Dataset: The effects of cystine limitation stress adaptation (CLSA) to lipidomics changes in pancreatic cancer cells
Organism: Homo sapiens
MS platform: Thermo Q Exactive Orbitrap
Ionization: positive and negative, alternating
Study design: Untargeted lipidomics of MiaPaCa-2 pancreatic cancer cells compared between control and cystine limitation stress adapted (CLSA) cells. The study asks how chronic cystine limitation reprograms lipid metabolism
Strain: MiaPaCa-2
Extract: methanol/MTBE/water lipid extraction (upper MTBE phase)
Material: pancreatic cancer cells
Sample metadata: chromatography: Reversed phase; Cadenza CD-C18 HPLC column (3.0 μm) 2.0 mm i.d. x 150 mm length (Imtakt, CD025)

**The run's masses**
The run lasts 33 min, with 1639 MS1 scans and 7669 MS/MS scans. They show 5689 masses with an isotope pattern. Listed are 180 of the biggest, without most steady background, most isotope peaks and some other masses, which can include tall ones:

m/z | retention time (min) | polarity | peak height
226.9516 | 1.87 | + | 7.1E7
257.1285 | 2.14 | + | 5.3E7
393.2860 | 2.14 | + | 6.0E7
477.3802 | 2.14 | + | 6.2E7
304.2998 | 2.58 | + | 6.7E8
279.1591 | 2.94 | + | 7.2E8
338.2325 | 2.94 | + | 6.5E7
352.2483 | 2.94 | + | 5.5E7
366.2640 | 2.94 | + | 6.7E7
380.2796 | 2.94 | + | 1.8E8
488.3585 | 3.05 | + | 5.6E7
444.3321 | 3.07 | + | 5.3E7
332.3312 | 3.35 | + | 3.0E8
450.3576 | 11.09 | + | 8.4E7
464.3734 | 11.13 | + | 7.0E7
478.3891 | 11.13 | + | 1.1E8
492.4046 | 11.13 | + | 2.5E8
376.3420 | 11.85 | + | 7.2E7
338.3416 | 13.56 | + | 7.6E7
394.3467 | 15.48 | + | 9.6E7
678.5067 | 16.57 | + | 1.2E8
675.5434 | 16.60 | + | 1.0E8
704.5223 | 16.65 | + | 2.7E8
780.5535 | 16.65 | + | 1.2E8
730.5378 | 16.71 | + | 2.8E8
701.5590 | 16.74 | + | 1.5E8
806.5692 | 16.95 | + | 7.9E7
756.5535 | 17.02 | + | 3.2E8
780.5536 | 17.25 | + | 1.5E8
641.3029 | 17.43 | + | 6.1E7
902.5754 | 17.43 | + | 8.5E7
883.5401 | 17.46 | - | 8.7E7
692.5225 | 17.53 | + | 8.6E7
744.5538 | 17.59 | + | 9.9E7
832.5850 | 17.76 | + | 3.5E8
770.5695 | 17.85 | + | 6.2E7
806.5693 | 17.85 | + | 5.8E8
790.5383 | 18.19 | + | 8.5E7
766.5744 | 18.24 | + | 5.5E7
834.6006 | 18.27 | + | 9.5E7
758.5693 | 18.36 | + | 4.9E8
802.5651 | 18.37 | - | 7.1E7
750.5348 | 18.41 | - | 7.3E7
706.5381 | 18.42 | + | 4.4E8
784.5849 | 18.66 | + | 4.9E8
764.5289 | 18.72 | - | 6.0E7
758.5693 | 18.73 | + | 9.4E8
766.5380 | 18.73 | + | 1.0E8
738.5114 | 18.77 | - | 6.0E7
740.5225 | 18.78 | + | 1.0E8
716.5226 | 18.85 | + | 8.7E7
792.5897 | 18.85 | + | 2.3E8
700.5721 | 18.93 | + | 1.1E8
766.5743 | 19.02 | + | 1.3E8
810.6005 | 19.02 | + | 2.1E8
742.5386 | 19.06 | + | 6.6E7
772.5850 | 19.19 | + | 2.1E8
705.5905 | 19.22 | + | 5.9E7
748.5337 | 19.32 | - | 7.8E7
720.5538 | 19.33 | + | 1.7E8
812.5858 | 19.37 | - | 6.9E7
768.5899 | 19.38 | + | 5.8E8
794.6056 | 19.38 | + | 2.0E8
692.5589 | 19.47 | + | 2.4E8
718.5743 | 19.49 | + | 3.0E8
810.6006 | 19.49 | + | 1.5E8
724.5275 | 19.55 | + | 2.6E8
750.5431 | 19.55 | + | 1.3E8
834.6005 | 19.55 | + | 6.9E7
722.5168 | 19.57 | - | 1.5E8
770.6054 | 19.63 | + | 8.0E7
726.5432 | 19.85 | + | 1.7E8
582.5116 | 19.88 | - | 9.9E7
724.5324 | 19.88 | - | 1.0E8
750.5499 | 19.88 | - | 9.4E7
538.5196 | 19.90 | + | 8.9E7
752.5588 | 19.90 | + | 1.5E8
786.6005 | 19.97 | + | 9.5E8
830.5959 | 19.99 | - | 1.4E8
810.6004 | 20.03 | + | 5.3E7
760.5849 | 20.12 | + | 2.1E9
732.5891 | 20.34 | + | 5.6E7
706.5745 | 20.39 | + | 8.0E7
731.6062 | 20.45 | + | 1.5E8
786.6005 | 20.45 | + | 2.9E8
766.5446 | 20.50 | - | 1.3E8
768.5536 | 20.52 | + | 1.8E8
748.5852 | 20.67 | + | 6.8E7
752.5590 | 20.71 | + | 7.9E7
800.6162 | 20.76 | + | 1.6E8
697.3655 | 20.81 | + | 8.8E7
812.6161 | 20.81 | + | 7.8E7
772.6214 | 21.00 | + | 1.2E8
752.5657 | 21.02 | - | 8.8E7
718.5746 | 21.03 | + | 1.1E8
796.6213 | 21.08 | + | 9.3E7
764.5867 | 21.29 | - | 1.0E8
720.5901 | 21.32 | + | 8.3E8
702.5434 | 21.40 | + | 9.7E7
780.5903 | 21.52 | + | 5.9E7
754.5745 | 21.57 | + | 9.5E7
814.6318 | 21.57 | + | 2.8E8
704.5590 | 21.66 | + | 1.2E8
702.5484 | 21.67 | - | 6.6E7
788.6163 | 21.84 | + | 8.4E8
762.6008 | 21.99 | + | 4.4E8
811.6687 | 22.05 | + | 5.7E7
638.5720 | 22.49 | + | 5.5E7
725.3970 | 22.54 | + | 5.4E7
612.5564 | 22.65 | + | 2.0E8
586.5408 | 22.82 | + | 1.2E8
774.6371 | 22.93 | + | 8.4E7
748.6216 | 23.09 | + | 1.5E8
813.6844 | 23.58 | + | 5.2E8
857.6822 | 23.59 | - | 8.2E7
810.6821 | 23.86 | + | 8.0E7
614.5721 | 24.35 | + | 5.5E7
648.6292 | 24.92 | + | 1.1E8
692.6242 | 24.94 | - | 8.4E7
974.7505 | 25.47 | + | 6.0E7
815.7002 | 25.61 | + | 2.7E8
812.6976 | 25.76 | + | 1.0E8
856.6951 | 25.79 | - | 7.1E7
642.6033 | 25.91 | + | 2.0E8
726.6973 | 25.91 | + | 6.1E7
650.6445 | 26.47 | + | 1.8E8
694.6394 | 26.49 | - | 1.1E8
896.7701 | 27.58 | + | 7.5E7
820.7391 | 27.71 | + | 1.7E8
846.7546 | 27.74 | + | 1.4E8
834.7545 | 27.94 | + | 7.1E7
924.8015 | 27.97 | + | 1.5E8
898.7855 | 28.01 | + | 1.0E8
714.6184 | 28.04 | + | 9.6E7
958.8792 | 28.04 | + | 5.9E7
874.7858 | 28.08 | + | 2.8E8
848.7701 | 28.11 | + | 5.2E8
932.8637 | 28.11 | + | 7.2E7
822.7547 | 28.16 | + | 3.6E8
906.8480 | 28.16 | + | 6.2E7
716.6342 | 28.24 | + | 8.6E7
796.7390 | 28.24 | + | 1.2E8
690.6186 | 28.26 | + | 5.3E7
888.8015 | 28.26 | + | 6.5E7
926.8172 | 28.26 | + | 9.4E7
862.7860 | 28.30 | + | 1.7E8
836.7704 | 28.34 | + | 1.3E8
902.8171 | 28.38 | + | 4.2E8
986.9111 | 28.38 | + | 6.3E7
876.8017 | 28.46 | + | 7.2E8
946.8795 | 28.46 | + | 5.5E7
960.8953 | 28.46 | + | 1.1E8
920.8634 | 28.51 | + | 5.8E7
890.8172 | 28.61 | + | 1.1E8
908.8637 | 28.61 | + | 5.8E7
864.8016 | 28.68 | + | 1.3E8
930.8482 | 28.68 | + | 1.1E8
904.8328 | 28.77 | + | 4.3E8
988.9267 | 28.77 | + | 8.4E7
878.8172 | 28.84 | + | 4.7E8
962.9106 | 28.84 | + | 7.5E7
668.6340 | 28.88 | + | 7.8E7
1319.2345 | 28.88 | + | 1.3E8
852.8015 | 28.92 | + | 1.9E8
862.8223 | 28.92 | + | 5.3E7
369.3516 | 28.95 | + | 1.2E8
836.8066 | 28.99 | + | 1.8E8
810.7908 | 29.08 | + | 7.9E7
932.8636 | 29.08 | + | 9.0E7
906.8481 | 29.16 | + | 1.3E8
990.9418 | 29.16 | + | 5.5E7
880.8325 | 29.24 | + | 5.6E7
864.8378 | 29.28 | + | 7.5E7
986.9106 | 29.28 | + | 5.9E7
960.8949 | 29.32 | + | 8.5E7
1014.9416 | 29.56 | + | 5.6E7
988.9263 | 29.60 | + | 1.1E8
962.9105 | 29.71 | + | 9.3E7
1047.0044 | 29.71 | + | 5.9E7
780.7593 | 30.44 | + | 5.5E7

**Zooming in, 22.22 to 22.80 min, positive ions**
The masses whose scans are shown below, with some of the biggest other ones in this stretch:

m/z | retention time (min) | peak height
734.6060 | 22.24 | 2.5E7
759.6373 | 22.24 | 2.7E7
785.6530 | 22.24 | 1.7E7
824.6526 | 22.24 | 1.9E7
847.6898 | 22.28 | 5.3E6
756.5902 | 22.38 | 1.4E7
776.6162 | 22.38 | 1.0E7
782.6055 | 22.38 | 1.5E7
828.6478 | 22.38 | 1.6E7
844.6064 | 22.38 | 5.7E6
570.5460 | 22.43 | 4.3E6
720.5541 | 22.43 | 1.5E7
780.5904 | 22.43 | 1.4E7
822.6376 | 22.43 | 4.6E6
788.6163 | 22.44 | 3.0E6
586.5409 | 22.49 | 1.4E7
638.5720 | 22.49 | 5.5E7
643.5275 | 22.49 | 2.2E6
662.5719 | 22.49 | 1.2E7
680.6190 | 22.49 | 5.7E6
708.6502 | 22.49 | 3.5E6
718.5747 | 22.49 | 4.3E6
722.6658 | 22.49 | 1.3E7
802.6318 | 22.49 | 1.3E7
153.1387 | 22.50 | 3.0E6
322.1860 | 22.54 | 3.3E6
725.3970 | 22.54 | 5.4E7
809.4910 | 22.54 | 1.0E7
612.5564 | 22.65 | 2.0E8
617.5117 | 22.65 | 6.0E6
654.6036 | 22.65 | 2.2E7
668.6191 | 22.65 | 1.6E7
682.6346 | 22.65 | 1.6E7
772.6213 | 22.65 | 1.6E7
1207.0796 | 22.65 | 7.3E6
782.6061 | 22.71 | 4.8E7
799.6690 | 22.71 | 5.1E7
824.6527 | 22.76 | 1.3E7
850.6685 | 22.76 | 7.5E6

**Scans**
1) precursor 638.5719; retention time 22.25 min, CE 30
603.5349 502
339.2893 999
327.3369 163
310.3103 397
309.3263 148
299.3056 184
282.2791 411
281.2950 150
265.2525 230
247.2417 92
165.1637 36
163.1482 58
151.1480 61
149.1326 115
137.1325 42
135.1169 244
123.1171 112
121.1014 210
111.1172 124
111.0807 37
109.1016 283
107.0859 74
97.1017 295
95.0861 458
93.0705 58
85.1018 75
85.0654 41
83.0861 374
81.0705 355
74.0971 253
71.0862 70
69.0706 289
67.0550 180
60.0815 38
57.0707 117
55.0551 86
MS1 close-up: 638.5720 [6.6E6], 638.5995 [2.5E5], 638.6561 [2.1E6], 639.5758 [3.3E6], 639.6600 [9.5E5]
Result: Composition C39H76NO5+; not identified further. Class: Glycerolipids.
Peaks: 55.0551 C4H7+; 57.0707 C4H9+; 67.0550 C5H7+; 69.0706 C5H9+; 71.0862 C5H11+; 81.0705 C6H9+; 83.0861 C6H11+; 85.0654 C5H9O+; 85.1018 C6H13+; 93.0705 C7H9+; 95.0861 C7H11+; 97.1017 C7H13+; 107.0859 C8H11+; 109.1016 C8H13+; 111.1172 C8H15+; 121.1014 C9H13+; 123.1171 C9H15+; 135.1169 C10H15+; 137.1325 C10H17+; 149.1326 C11H17+; 151.1480 C11H19+; 163.1482 C12H19+; 247.2417 C18H31+; 265.2525 C18H33O+; 282.2791 C18H36NO+; 310.3103 C20H40NO+; 339.2893 C21H39O3+; 603.5349 C39H71O4+ loss of H2O + NH3

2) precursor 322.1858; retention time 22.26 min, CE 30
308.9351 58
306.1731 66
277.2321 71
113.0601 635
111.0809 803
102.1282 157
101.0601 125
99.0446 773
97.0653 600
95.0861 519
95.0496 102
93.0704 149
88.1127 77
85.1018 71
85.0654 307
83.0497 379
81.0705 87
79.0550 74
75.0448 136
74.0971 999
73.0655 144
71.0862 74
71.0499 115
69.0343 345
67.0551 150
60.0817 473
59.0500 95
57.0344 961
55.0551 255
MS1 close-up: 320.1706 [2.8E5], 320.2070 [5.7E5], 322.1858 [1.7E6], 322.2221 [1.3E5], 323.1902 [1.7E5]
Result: Tentative composition C14H28NO7+.
Peaks: 55.0551 C4H7+; 57.0344 C3H5O+; 59.0500 C3H7O+; 67.0551 C5H7+; 69.0343 C4H5O+; 71.0499 C4H7O+; 71.0862 C5H11+; 73.0655 C4H9O+; 75.0448 C3H7O2+; 79.0550 C6H7+; 81.0705 C6H9+; 83.0497 C5H7O+; 85.0654 C5H9O+; 85.1018 C6H13+; 93.0704 C7H9+; 95.0496 C6H7O+; 95.0861 C7H11+; 97.0653 C6H9O+; 99.0446 C5H7O2+; 101.0601 C5H9O2+; 111.0809 C7H11O+; 113.0601 C6H9O2+

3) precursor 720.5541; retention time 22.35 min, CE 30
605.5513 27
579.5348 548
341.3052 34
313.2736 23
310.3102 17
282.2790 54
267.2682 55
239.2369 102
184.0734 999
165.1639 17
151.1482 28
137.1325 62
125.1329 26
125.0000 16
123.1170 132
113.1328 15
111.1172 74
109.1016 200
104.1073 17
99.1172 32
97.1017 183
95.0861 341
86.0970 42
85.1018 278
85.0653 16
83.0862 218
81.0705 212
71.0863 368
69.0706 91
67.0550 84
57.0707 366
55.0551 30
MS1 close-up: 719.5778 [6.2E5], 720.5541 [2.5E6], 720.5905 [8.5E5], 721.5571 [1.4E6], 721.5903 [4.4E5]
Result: Composition C39H79NO8P+; not identified further. Class: Glycerophospholipids.
Peaks: 57.0707 C4H9+; 67.0550 C5H7+; 69.0706 C5H9+; 71.0863 C5H11+; 81.0705 C6H9+; 83.0862 C6H11+; 85.1018 C6H13+; 86.0970 C5H12N+; 95.0861 C7H11+; 97.1017 C7H13+; 109.1016 C8H13+; 111.1172 C8H15+; 123.1170 C9H15+; 137.1325 C10H17+; 184.0734 C5H15NO4P+; 239.2369 C16H31O+; 267.2682 C18H35O+; 282.2790 C18H36NO+; 579.5348 C37H71O4+

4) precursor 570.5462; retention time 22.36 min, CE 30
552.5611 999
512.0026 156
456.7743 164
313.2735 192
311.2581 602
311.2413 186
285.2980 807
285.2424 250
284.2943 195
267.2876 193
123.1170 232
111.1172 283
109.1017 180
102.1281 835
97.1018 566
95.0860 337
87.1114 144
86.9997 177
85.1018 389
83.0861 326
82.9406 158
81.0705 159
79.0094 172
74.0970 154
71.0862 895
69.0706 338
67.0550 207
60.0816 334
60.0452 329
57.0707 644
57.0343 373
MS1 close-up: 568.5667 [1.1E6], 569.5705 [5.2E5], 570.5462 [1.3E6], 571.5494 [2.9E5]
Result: By mass alone: 123.1170 C9H15+, 111.1172 C8H15+, 109.1017 C8H13+, 102.1281 C6H16N+, 97.1018 C7H13+, 95.0860 C7H11+, 85.1018 C6H13+, 83.0861 C6H11+, 81.0705 C6H9+, 74.0970 C4H12N+, 71.0862 C5H11+, 69.0706 C5H9+, 67.0550 C5H7+, 60.0816 C3H10N+, 60.0452 C2H6NO+, 57.0707 C4H9+, 57.0343 C3H5O+. Formula: undetermined. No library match.

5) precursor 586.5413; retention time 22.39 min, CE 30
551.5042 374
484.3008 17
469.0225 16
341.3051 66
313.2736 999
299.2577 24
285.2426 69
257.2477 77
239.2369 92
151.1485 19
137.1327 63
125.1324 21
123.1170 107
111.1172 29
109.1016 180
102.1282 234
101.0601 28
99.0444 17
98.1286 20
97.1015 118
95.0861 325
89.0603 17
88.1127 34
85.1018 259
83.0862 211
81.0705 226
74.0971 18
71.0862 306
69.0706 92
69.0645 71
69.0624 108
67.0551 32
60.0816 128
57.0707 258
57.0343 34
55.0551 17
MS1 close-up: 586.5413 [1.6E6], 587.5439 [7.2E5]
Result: Composition C35H72NO5+; not identified further. Class: Glycerolipids.
Peaks: 57.0707 C4H9+; 69.0706 C5H9+; 71.0862 C5H11+; 81.0705 C6H9+; 83.0862 C6H11+; 85.1018 C6H13+; 95.0861 C7H11+; 97.1015 C7H13+; 109.1016 C8H13+; 123.1170 C9H15+; 137.1327 C10H17+; 239.2369 C16H31O+; 257.2477 C16H33O2+; 285.2426 C17H33O3+; 313.2736 C19H37O3+; 341.3051 C21H41O3+; 551.5042 C35H67O4+ loss of H2O + NH3

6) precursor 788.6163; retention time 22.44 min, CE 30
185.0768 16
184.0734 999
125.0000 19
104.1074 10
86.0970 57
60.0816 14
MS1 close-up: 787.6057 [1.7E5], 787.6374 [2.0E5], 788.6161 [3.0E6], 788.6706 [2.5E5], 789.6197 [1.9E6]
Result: Fragments are those of a phosphatidylcholine. Mass fits PC 36:1, C44H86NO8P, as [M+H]+. Only the total of carbons and double bonds is known.
Peaks: 86.0970 C5H12N+; 184.0734 C5H15NO4P+

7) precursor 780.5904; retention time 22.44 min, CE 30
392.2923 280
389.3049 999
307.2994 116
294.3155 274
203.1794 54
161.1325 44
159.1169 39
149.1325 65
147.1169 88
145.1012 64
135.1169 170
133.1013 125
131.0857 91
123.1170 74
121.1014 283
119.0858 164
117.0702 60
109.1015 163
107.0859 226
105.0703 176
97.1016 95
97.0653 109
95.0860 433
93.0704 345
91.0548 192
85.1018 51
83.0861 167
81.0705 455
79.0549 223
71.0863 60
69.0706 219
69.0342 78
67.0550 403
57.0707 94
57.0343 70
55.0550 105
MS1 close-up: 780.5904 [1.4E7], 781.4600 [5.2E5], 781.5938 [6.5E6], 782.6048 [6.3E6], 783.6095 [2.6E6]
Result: Composition C45H83NO7P+; not identified further. Class: Glycerophospholipids.
Peaks: 55.0550 C4H7+; 57.0343 C3H5O+; 57.0707 C4H9+; 67.0550 C5H7+; 69.0342 C4H5O+; 69.0706 C5H9+; 71.0863 C5H11+; 79.0549 C6H7+; 81.0705 C6H9+; 83.0861 C6H11+; 85.1018 C6H13+; 91.0548 C7H7+; 93.0704 C7H9+; 95.0860 C7H11+; 97.0653 C6H9O+; 97.1016 C7H13+; 105.0703 C8H9+; 107.0859 C8H11+; 109.1015 C8H13+; 117.0702 C9H9+; 119.0858 C9H11+; 121.1014 C9H13+; 123.1170 C9H15+; 131.0857 C10H11+; 133.1013 C10H13+; 135.1169 C10H15+; 145.1012 C11H13+; 147.1169 C11H15+; 149.1325 C11H17+; 161.1325 C12H17+; 203.1794 C15H23+; 294.3155 C20H40N+; 307.2994 C21H39O+; 389.3049 C25H41O3+; 392.2923 C20H43NO4P+

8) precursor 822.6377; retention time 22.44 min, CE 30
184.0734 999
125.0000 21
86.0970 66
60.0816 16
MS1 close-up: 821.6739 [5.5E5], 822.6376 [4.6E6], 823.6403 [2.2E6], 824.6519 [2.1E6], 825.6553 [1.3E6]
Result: C48H89NO7P+; most likely C48H88NO7P as [M+H]+. No structure assigned. Class: Glycerophospholipids.
Peaks: 86.0970 C5H12N+; 184.0734 C5H15NO4P+

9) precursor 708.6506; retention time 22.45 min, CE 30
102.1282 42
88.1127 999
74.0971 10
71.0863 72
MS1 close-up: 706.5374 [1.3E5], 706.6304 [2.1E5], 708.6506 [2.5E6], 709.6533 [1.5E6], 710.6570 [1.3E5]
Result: Tentative composition C44H86NO5+.
Peaks: 71.0863 C5H11+; 88.1127 C5H14N+; 102.1282 C6H16N+

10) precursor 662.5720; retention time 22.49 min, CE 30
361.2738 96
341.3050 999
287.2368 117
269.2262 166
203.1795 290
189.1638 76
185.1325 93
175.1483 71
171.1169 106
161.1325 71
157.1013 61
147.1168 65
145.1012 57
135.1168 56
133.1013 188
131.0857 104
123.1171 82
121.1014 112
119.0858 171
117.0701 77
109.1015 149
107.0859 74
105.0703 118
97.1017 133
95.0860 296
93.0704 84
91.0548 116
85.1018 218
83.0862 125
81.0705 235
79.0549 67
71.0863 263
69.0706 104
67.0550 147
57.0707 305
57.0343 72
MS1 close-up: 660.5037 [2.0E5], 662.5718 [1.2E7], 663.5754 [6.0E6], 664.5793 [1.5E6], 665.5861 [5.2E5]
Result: Tentative: DG 18:0_20:4 (C41H72O5, [M+NH4]+). Chain lengths come from the fragments; sn-positions and double-bond positions are open. Compound class: diacylglycerol.
Peaks: 91.0548 C7H7+; 93.0704 C7H9+; 95.0860 C7H11+; 97.1017 C7H13+; 105.0703 C8H9+; 107.0859 C8H11+; 109.1015 C8H13+; 117.0701 C9H9+; 119.0858 C9H11+; 121.1014 C9H13+; 123.1171 C9H15+; 131.0857 C10H11+; 133.1013 C10H13+; 135.1168 C10H15+; 145.1012 C11H13+; 147.1168 C11H15+; 157.1013 C12H13+; 161.1325 C12H17+; 171.1169 C13H15+; 175.1483 C13H19+; 185.1325 C14H17+; 189.1638 C14H21+; 203.1795 C15H23+; 269.2262 C20H29+; 287.2368 C20H31O+; 341.3050 C21H41O3+; 361.2738 C23H37O3+

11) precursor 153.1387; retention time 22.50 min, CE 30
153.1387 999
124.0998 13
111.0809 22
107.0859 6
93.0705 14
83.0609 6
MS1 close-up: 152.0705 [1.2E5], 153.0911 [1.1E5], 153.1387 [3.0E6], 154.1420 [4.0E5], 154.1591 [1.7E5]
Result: Tentative composition C9H17N2+.
Peaks: 83.0609 C4H7N2+ loss of C5H10; 93.0705 C7H9+ loss of C2H8N2; 107.0859 C8H11+ loss of CH6N2; 153.1387 C9H17N2+ precursor

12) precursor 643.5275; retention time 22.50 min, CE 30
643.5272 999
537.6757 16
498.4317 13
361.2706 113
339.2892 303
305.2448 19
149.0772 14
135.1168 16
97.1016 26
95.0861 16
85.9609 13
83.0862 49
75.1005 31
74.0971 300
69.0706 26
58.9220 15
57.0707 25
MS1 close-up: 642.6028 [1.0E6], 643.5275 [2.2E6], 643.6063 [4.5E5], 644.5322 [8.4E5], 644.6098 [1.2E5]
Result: C39H72NaO5+; most likely C39H72O5 as [M+Na]+. No structure assigned. Class: Glycerolipids.
Peaks: 57.0707 C4H9+; 69.0706 C5H9+; 83.0862 C6H11+; 95.0861 C7H11+; 97.1016 C7H13+; 135.1168 C10H15+; 305.2448 C18H34NaO2+; 339.2892 C21H39O3+; 361.2706 C21H38NaO3+; 643.5272 C39H72NaO5+ precursor

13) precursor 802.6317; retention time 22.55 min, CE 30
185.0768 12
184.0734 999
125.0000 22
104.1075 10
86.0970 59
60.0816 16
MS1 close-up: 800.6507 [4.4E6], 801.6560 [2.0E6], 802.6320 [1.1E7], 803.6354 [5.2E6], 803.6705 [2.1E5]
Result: PC 37:1, C45H88NO8P, [M+H]+; phosphatidylcholine by its class-specific fragments.
Peaks: 86.0970 C5H12N+; 184.0734 C5H15NO4P+

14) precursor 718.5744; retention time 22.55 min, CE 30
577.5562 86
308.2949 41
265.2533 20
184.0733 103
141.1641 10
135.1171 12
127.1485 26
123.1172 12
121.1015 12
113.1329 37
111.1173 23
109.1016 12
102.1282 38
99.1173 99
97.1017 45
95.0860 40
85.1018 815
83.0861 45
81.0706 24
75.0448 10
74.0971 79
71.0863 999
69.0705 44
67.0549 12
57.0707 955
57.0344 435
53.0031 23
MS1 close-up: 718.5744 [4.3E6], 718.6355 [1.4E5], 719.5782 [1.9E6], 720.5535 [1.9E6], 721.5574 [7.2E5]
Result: Tentative composition C40H81NO7P+. Class: Glycerophospholipids.
Peaks: 57.0344 C3H5O+; 57.0707 C4H9+; 69.0705 C5H9+; 71.0863 C5H11+; 74.0971 C4H12N+; 83.0861 C6H11+; 85.1018 C6H13+; 95.0860 C7H11+; 97.1017 C7H13+; 99.1173 C7H15+; 184.0733 C5H15NO4P+; 308.2949 C20H38NO+; 577.5562 C38H73O3+

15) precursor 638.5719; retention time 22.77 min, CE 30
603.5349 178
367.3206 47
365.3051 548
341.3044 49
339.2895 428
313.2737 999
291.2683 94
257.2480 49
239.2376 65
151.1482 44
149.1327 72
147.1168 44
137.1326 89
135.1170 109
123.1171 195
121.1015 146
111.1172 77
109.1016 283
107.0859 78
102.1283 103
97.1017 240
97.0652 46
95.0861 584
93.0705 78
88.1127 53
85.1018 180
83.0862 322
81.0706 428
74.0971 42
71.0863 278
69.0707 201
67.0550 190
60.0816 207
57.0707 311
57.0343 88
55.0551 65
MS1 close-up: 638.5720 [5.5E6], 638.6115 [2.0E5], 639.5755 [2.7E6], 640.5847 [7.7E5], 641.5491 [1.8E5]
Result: This mass peaks at the same time as that of scan 12, and the two masses fit one molecule, C39H72O5, as [M+Na]+ there and [M+NH4]+ here. That would make the ion C39H76NO5+.
Peaks: 55.0551 C4H7+; 57.0343 C3H5O+; 57.0707 C4H9+; 67.0550 C5H7+; 69.0707 C5H9+; 71.0863 C5H11+; 81.0706 C6H9+; 83.0862 C6H11+; 85.1018 C6H13+; 93.0705 C7H9+; 95.0861 C7H11+; 97.0652 C6H9O+; 97.1017 C7H13+; 107.0859 C8H11+; 109.1016 C8H13+; 111.1172 C8H15+; 121.1015 C9H13+; 123.1171 C9H15+; 135.1170 C10H15+; 137.1326 C10H17+; 147.1168 C11H15+; 149.1327 C11H17+; 151.1482 C11H19+; 239.2376 C16H31O+; 257.2480 C16H33O2+; 291.2683 C20H35O+; 313.2737 C19H37O3+; 339.2895 C21H39O3+; 341.3044 C21H41O3+; 365.3051 C23H41O3+; 367.3206 C23H43O3+; 603.5349 C39H71O4+ loss of H2O + NH3

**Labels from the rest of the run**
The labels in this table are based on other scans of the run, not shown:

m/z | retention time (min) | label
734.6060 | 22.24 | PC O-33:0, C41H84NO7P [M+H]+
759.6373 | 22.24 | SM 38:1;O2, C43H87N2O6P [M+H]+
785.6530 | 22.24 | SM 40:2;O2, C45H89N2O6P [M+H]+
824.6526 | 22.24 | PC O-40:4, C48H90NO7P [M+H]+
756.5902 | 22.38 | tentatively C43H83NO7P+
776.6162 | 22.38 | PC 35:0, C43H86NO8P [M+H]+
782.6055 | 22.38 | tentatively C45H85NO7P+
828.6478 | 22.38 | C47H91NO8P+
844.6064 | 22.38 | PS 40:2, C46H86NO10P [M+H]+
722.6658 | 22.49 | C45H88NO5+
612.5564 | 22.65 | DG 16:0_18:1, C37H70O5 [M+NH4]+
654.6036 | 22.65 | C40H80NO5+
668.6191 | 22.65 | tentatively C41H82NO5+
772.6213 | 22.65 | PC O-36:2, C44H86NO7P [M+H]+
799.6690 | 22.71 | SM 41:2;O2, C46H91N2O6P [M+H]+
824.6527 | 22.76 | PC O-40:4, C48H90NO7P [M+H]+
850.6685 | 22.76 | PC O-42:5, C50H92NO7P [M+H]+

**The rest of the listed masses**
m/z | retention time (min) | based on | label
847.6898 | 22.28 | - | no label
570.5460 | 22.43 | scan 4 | no label
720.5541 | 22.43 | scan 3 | C39H79NO8P+
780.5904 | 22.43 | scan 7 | C45H83NO7P+
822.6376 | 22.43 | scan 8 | probably C48H88NO7P [M+H]+
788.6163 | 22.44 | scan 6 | PC 36:1, C44H86NO8P [M+H]+
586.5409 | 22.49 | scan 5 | C35H72NO5+
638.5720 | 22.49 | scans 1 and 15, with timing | probably [M+NH4]+ of the molecule that gives 643.5275 (C39H72O5)
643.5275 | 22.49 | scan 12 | probably C39H72O5 [M+Na]+
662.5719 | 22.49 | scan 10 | tentatively DG 18:0_20:4 or an isomer, C41H72O5 [M+NH4]+
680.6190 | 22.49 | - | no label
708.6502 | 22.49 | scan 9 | tentatively C44H86NO5+
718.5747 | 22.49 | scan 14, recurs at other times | tentatively C40H81NO7P+ (perhaps background, or a peak's tail)
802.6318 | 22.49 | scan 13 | PC 37:1, C45H88NO8P [M+H]+
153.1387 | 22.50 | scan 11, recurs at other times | tentatively C9H17N2+ (perhaps background, or a peak's tail)
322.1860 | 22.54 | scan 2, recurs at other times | tentatively C14H28NO7+ (perhaps background, or a peak's tail)
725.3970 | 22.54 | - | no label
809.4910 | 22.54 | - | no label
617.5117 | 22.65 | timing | probably [M+Na]+ of the molecule that gives 612.5564 (DG 16:0_18:1)
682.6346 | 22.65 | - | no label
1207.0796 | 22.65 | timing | probably [2M+NH4]+ of the molecule that gives 612.5564 (DG 16:0_18:1)
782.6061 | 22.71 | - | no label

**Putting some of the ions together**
- At 22.49 min, 2 masses probably come from one molecule, C39H72O5: 643.5275 [M+Na]+ and 638.5720 [M+NH4]+.
- At 22.65 min, 3 masses probably come from one molecule, DG 16:0_18:1 (C37H70O5): 612.5564 [M+NH4]+, 617.5117 [M+Na]+ and 1207.0796 [2M+NH4]+.